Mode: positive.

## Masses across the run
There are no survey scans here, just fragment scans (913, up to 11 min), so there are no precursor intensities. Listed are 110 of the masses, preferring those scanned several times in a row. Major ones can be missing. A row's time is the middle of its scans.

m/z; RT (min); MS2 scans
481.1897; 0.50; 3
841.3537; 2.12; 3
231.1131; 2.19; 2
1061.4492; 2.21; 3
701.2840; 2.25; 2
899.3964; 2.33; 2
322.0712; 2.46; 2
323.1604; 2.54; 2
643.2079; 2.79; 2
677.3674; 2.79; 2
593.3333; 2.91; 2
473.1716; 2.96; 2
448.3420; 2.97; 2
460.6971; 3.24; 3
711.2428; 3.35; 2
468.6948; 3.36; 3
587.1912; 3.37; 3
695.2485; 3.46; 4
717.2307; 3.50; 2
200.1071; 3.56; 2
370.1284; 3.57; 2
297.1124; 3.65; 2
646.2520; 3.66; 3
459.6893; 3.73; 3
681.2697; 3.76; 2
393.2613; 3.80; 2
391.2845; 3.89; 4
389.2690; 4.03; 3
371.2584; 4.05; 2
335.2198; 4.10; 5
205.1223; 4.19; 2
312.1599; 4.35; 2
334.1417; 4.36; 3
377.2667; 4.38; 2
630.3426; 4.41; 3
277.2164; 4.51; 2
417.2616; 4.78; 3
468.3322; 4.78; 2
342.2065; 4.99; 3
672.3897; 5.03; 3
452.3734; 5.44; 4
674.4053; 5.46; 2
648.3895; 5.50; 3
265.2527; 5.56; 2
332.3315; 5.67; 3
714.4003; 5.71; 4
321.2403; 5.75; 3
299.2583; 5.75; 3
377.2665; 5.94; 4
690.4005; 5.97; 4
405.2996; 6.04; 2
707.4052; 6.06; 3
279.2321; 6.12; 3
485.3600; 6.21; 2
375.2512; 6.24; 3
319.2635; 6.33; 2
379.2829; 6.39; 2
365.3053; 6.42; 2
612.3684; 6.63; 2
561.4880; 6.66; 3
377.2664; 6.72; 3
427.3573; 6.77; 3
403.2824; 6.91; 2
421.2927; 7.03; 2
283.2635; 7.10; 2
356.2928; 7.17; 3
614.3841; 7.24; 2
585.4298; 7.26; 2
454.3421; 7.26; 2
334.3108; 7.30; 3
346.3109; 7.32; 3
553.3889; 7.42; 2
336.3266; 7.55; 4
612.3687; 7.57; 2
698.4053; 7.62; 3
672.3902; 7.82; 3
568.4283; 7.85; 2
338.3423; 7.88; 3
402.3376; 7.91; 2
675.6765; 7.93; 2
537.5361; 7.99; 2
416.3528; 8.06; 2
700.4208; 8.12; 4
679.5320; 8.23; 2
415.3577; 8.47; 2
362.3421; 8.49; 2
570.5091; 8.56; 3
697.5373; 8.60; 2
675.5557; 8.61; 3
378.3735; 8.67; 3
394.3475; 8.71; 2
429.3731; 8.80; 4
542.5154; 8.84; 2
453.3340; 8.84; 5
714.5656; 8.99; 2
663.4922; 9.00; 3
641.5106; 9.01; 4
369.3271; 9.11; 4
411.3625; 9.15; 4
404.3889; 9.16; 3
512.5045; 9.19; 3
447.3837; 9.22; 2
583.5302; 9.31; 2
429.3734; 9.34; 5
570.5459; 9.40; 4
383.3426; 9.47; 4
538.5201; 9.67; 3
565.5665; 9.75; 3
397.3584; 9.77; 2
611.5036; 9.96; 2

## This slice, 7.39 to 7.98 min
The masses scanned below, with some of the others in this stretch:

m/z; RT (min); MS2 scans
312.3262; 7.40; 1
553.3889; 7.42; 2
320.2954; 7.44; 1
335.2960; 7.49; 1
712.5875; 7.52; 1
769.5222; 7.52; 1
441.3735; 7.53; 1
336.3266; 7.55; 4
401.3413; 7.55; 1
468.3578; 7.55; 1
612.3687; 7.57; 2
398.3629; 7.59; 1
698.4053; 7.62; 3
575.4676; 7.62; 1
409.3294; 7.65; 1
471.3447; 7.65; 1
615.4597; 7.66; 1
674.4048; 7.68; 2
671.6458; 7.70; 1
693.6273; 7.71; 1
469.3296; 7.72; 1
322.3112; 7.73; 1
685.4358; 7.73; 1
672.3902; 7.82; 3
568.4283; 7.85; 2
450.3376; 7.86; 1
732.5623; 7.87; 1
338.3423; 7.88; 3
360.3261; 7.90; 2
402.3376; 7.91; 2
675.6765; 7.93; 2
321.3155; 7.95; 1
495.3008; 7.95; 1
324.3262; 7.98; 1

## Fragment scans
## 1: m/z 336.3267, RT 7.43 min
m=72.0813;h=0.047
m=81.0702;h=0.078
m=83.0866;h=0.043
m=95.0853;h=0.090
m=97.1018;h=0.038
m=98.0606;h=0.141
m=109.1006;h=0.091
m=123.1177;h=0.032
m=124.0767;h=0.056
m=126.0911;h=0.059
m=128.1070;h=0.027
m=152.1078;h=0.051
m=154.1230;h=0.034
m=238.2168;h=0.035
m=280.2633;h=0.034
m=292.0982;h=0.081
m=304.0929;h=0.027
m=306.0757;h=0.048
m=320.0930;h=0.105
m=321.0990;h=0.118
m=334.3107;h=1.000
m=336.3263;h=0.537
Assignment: Ion C22H42NO+, likely [M+H]+ of C22H41NO; structure open.

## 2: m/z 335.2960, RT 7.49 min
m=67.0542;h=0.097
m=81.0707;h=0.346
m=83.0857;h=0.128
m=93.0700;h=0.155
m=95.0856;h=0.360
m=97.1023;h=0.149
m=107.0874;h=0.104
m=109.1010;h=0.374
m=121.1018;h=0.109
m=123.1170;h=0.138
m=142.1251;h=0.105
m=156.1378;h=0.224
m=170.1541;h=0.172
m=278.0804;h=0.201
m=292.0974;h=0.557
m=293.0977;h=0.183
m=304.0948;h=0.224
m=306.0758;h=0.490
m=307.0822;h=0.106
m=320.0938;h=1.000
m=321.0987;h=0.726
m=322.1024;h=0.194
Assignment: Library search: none. No confident formula. By mass alone: 123.1170 C9H15+, 109.1010 C8H13+, 95.0856 C7H11+, 93.0700 C7H9+, 83.0857 C6H11+.

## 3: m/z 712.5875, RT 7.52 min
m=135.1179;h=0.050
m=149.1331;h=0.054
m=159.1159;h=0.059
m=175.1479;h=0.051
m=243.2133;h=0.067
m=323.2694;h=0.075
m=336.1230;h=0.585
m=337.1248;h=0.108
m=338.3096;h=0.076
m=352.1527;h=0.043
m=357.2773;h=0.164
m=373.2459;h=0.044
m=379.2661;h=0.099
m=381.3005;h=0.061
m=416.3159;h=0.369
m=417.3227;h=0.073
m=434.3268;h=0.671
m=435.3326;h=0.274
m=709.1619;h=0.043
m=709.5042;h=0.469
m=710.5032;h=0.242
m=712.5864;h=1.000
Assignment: Assigned ions: 434.3268 C26H44NO4+, 416.3159 C26H42NO3+, 381.3005 C23H41O4+, 175.1479 C13H19+, 149.1331 C11H17+, 135.1179 C10H15+. Best ion formula, uncertain: C45H78NO5+.

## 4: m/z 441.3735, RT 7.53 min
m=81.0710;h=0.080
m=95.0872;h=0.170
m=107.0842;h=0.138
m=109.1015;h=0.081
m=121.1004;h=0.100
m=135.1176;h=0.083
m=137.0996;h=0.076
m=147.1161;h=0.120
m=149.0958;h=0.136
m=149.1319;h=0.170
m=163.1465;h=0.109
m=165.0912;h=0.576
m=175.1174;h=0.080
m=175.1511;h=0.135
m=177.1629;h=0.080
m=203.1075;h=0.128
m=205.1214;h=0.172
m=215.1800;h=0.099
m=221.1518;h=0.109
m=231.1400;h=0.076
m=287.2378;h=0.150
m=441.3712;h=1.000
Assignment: Assigned ions: 287.2378 C20H31O+, 165.0912 C10H13O2+, 149.1319 C11H17+, 149.0958 C10H13O+. Ion C30H49O2+, likely [M+H]+ of C30H48O2; structure open.
Ranked candidates for C30H48O2 [M+H]+:
- 11-oxo-alpha-amyrin, CC1CCC2(C)CCC3(C)C(=CC(=O)C4C5(C)CCC(O)C(C)(C)C5CCC43C)C2C1C 0.21
- 11-oxo-beta-amyrin, CC1(C)CCC2(C)CCC3(C)C(=CC(=O)C4C5(C)CCC(O)C(C)(C)C5CCC43C)C2C1 0.04
- Betulinaldehyde, C=C(C)C1CCC2(C=O)CCC3(C)C(CCC4C5(C)CCC(O)C(C)(C)C5CCC43C)C12 0.03
- other 0.72

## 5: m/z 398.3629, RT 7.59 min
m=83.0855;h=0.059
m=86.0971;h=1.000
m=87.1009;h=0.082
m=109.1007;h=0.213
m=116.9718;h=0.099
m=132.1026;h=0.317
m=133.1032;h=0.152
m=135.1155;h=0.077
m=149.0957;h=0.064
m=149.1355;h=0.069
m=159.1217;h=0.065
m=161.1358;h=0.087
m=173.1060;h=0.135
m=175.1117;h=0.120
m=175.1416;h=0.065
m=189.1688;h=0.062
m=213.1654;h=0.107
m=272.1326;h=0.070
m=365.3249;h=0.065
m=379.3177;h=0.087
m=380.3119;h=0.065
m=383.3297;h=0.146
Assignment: Assigned ions: 175.1117 C12H15O+, 149.0957 C10H13O+, 132.1026 C6H14NO2+, 109.1007 C8H13+, 86.0971 C5H12N+, 83.0855 C6H11+. [M+H]+ of C24H47NO3; probably 4-methyl-2-(octadecanoylamino)pentanoic acid, CCCCCCCCCCCCCCCCCC(=O)NC(CC(C)C)C(=O)O or a near isomer. Likely class: Carboxylic acids and derivatives.
Ranked candidates for C24H47NO3 [M+H]+:
- 4-methyl-2-(octadecanoylamino)pentanoic acid, CCCCCCCCCCCCCCCCCC(=O)NC(CC(C)C)C(=O)O 0.44
- 2-(octadecanoylamino)hexanoic acid, CCCCCCCCCCCCCCCCCC(=O)NC(CCCC)C(=O)O 0.07
- other 0.49

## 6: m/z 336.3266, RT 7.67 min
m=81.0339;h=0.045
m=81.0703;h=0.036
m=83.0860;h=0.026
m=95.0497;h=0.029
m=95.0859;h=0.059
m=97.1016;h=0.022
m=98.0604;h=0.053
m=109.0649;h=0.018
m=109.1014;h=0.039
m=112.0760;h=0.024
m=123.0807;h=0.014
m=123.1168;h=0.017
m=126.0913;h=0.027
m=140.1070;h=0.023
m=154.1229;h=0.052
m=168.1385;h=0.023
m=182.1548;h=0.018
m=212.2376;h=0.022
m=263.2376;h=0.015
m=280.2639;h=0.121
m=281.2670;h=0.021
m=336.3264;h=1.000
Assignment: Assigned ions: 280.2639 C18H34NO+, 154.1229 C9H16NO+, 98.0604 C5H8NO+, 95.0859 C7H11+. Composition C22H42NO+; not identified further.

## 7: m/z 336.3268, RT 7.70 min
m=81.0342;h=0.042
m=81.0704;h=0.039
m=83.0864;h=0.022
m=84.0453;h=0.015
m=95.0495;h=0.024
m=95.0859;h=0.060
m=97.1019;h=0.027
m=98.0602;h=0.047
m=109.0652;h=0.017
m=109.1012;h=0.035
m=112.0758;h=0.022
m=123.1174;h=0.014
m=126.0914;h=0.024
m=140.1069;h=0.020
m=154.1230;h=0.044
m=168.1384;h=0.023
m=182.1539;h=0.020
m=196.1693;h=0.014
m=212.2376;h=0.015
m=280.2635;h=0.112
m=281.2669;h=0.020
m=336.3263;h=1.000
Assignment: Fragments: 280.2635 C18H34NO+, 98.0602 C5H8NO+, 95.0859 C7H11+. Likely the lipid FA 18:2 amide of isobutylamine (C22H41NO, [M+H]+).

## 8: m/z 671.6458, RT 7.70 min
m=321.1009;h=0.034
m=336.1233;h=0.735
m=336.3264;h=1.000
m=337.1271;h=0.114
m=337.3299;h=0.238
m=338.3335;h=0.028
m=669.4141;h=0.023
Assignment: Composition C44H83N2O2+; not identified further. This ion alone may not settle the call.

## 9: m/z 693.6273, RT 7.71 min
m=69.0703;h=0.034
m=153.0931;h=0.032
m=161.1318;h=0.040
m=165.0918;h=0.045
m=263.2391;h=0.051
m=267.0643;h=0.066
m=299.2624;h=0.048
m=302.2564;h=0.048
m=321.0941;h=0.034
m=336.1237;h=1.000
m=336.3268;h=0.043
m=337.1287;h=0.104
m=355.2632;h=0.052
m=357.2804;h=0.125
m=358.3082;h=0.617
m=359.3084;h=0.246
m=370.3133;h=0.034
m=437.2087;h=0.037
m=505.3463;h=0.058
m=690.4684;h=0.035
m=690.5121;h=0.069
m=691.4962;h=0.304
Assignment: Composition C44H82N2NaO2+; not identified further. This ion alone may not settle the call.

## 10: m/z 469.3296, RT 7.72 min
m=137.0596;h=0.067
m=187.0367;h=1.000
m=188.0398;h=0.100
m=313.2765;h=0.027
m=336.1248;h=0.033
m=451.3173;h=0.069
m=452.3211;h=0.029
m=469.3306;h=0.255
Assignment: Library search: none. No confident formula.

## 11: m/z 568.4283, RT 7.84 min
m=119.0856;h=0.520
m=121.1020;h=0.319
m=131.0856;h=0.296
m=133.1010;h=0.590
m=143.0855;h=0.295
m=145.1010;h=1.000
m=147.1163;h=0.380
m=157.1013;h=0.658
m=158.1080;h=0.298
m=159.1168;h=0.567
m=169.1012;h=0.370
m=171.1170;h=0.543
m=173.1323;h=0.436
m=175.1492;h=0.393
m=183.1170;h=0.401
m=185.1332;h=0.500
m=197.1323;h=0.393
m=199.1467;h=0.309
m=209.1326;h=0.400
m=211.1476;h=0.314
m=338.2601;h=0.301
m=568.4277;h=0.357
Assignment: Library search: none. No confident formula. By mass alone: 171.1170 C13H15+, 159.1168 C12H15+, 157.1013 C12H13+, 145.1010 C11H13+, 133.1010 C10H13+.

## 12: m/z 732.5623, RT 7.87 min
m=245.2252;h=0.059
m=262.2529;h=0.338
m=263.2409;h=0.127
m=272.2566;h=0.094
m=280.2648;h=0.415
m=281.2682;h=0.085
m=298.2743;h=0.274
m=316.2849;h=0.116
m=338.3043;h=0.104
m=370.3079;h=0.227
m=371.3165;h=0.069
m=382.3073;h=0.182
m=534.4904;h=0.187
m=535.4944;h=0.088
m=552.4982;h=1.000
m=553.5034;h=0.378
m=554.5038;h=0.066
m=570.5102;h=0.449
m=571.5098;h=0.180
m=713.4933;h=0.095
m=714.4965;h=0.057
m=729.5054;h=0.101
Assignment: Peaks explained: 570.5102 C34H68NO5+, 552.4982 C34H66NO4+. Ion C40H78NO10+, likely [M+H]+ of C40H77NO10; structure open. Likely class: Sphingolipids.

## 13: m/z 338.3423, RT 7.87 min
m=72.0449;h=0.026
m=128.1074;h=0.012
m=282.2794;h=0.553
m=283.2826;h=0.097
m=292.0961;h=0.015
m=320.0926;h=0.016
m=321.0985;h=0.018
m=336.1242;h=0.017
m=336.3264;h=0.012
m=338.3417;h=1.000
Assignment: Peaks explained: 282.2794 C18H36NO+, 72.0449 C3H6NO+. Ion C22H44NO+, likely [M+H]+ of C22H43NO; structure open.

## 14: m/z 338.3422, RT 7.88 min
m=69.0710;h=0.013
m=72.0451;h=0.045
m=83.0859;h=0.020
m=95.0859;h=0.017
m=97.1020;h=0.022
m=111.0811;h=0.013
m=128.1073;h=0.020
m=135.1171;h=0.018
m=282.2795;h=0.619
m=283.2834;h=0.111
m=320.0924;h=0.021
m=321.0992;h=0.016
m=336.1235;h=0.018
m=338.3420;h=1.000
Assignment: Fragments: 282.2795 C18H36NO+, 72.0451 C3H6NO+. Tentatively the lipid FA 18:1 amide of isobutylamine (C22H43NO, [M+H]+).

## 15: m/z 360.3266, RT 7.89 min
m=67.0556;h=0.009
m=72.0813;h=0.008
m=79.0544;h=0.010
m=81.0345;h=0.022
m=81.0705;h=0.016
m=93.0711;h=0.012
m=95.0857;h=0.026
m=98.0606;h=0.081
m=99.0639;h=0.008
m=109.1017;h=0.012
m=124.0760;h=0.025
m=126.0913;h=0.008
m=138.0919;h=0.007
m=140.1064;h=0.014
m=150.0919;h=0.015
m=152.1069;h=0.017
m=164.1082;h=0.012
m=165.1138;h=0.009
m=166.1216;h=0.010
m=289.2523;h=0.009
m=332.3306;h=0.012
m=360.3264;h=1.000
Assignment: Tentatively the lipid FA 20:3 amide of pyrrolidine (C24H41NO, [M+H]+). This scan alone may not settle the call.

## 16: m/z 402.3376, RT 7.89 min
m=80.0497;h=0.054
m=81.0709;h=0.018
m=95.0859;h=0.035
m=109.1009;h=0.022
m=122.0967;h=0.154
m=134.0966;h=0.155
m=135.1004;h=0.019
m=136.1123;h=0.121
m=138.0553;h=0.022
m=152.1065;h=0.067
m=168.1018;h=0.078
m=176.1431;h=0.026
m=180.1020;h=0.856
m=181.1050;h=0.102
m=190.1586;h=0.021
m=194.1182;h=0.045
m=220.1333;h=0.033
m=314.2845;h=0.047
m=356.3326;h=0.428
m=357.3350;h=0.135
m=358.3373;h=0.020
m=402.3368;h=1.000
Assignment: Assigned ions: 356.3326 C25H42N+, 180.1020 C10H14NO2+. Ion C26H44NO2+, likely [M+H]+ of C26H43NO2; structure open.

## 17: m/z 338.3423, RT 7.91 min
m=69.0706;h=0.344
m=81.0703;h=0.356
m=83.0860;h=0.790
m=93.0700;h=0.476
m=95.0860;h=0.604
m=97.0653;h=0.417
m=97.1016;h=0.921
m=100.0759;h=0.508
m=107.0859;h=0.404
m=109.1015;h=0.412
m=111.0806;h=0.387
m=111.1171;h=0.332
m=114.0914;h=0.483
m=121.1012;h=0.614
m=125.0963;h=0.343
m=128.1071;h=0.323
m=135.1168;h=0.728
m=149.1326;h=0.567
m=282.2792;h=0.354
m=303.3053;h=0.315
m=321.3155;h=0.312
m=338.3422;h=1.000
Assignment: Fragments: 97.1016 C7H13+, 83.0860 C6H11+. Composition C22H44NO+; not identified further. Likely class: Fatty Acyls.

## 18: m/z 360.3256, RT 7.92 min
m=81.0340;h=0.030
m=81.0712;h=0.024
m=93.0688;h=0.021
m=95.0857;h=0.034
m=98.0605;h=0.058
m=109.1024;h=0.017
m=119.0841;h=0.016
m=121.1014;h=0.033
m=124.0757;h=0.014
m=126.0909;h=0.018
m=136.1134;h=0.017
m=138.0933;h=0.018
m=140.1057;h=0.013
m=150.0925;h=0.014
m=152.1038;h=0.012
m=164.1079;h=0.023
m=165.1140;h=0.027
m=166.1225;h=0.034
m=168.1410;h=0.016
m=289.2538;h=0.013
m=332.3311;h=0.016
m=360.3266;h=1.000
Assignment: Best ion formula, uncertain: C24H42NO+. This scan alone may not settle the call.

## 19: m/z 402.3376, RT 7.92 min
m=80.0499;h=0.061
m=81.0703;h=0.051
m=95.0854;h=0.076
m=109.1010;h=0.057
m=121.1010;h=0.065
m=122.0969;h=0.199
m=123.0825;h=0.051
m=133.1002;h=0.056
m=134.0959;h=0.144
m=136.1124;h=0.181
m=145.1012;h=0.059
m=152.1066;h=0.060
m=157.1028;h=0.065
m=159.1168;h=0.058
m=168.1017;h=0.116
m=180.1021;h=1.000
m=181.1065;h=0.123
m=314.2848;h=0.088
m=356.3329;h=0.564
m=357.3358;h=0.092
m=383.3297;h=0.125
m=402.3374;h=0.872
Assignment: Fragment formulas: 180.1021 C10H14NO2+, 136.1124 C9H14N+, 122.0969 C8H12N+. Ion C26H44NO2+, likely [M+H]+ of C26H43NO2; structure open.

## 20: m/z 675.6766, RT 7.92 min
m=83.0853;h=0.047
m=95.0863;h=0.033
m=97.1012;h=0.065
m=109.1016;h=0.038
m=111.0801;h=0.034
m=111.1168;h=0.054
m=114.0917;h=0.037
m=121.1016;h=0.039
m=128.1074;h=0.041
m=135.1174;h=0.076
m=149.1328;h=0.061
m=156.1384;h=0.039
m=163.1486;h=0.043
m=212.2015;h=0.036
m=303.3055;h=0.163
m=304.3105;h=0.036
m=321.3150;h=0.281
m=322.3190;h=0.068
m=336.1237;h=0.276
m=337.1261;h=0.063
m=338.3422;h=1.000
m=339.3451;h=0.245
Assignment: Comes out with scan 14, and the two masses fit one molecule, C22H43NO, as [M+H]+ there and [2M+H]+ here. That would make the ion C44H87N2O2+.

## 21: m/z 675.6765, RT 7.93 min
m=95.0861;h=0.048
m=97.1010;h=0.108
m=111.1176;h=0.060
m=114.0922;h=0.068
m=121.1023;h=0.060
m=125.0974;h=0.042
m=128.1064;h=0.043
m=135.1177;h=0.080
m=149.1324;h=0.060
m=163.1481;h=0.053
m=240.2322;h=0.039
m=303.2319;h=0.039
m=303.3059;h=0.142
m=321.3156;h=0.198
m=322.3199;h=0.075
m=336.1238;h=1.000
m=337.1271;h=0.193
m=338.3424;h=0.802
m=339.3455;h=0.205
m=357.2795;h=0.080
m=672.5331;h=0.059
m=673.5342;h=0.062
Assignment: Comes out with scan 14, and together they fit one molecule, C22H43NO, as [M+H]+ there and [2M+H]+ here. That would make the ion C44H87N2O2+.

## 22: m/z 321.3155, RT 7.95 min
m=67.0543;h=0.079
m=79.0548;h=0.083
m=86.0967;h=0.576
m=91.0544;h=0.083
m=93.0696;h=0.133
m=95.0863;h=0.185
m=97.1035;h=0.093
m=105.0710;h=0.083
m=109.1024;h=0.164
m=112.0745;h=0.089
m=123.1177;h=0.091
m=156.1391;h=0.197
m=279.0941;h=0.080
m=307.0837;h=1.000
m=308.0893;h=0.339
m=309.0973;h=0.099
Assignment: Appears at about the same time as scan 14, and the two masses fit one molecule, C22H43NO, as [M+H]+ there and [M+H-NH3]+ here. Going by this scan only: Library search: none. No confident formula. By mass alone: 93.0696 C7H9+, 91.0544 C7H7+, 86.0967 C5H12N+, 79.0548 C6H7+, 67.0543 C5H7+.

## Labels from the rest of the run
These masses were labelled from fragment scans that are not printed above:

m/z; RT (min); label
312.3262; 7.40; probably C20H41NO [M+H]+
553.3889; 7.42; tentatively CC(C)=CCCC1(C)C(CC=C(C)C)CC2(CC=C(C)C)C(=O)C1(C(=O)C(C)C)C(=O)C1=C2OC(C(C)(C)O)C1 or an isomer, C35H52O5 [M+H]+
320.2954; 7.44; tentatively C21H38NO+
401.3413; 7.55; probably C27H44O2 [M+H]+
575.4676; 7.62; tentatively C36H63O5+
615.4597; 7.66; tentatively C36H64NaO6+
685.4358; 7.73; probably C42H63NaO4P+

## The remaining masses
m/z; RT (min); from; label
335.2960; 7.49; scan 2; not assigned
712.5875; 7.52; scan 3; tentatively C45H78NO5+
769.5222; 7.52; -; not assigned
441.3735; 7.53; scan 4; probably C30H48O2 [M+H]+
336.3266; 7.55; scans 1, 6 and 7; likely FA 18:2 amide of isobutylamine, C22H41NO [M+H]+
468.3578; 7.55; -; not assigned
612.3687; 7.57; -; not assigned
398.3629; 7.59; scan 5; likely 4-methyl-2-(octadecanoylamino)pentanoic acid or an isomer, C24H47NO3 [M+H]+
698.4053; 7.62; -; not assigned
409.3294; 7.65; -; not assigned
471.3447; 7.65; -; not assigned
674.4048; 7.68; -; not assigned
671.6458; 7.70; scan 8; probably C44H83N2O2+
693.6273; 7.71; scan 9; probably C44H82N2NaO2+
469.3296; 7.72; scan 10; not assigned
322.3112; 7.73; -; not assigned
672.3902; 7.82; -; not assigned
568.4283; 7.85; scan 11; not assigned
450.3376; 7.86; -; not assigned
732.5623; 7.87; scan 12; probably C40H77NO10 [M+H]+
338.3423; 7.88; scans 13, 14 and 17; tentatively FA 18:1 amide of isobutylamine, C22H43NO [M+H]+
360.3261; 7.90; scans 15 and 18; tentatively FA 20:3 amide of pyrrolidine, C24H41NO [M+H]+
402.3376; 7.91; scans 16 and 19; probably C26H43NO2 [M+H]+
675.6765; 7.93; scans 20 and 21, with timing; probably [2M+H]+ of the molecule that gives 338.3423 (tentatively FA 18:1 amide of isobutylamine)
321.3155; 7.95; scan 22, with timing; probably [M+H-NH3]+ of the molecule that gives 338.3423 (tentatively FA 18:1 amide of isobutylamine)
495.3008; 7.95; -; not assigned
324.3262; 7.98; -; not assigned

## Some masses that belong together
- At 7.88 min, 3 masses probably come from one molecule, tentatively FA 18:1 amide of isobutylamine (C22H43NO): 338.3423 [M+H]+, 675.6765 [2M+H]+ and 321.3155 [M+H-NH3]+.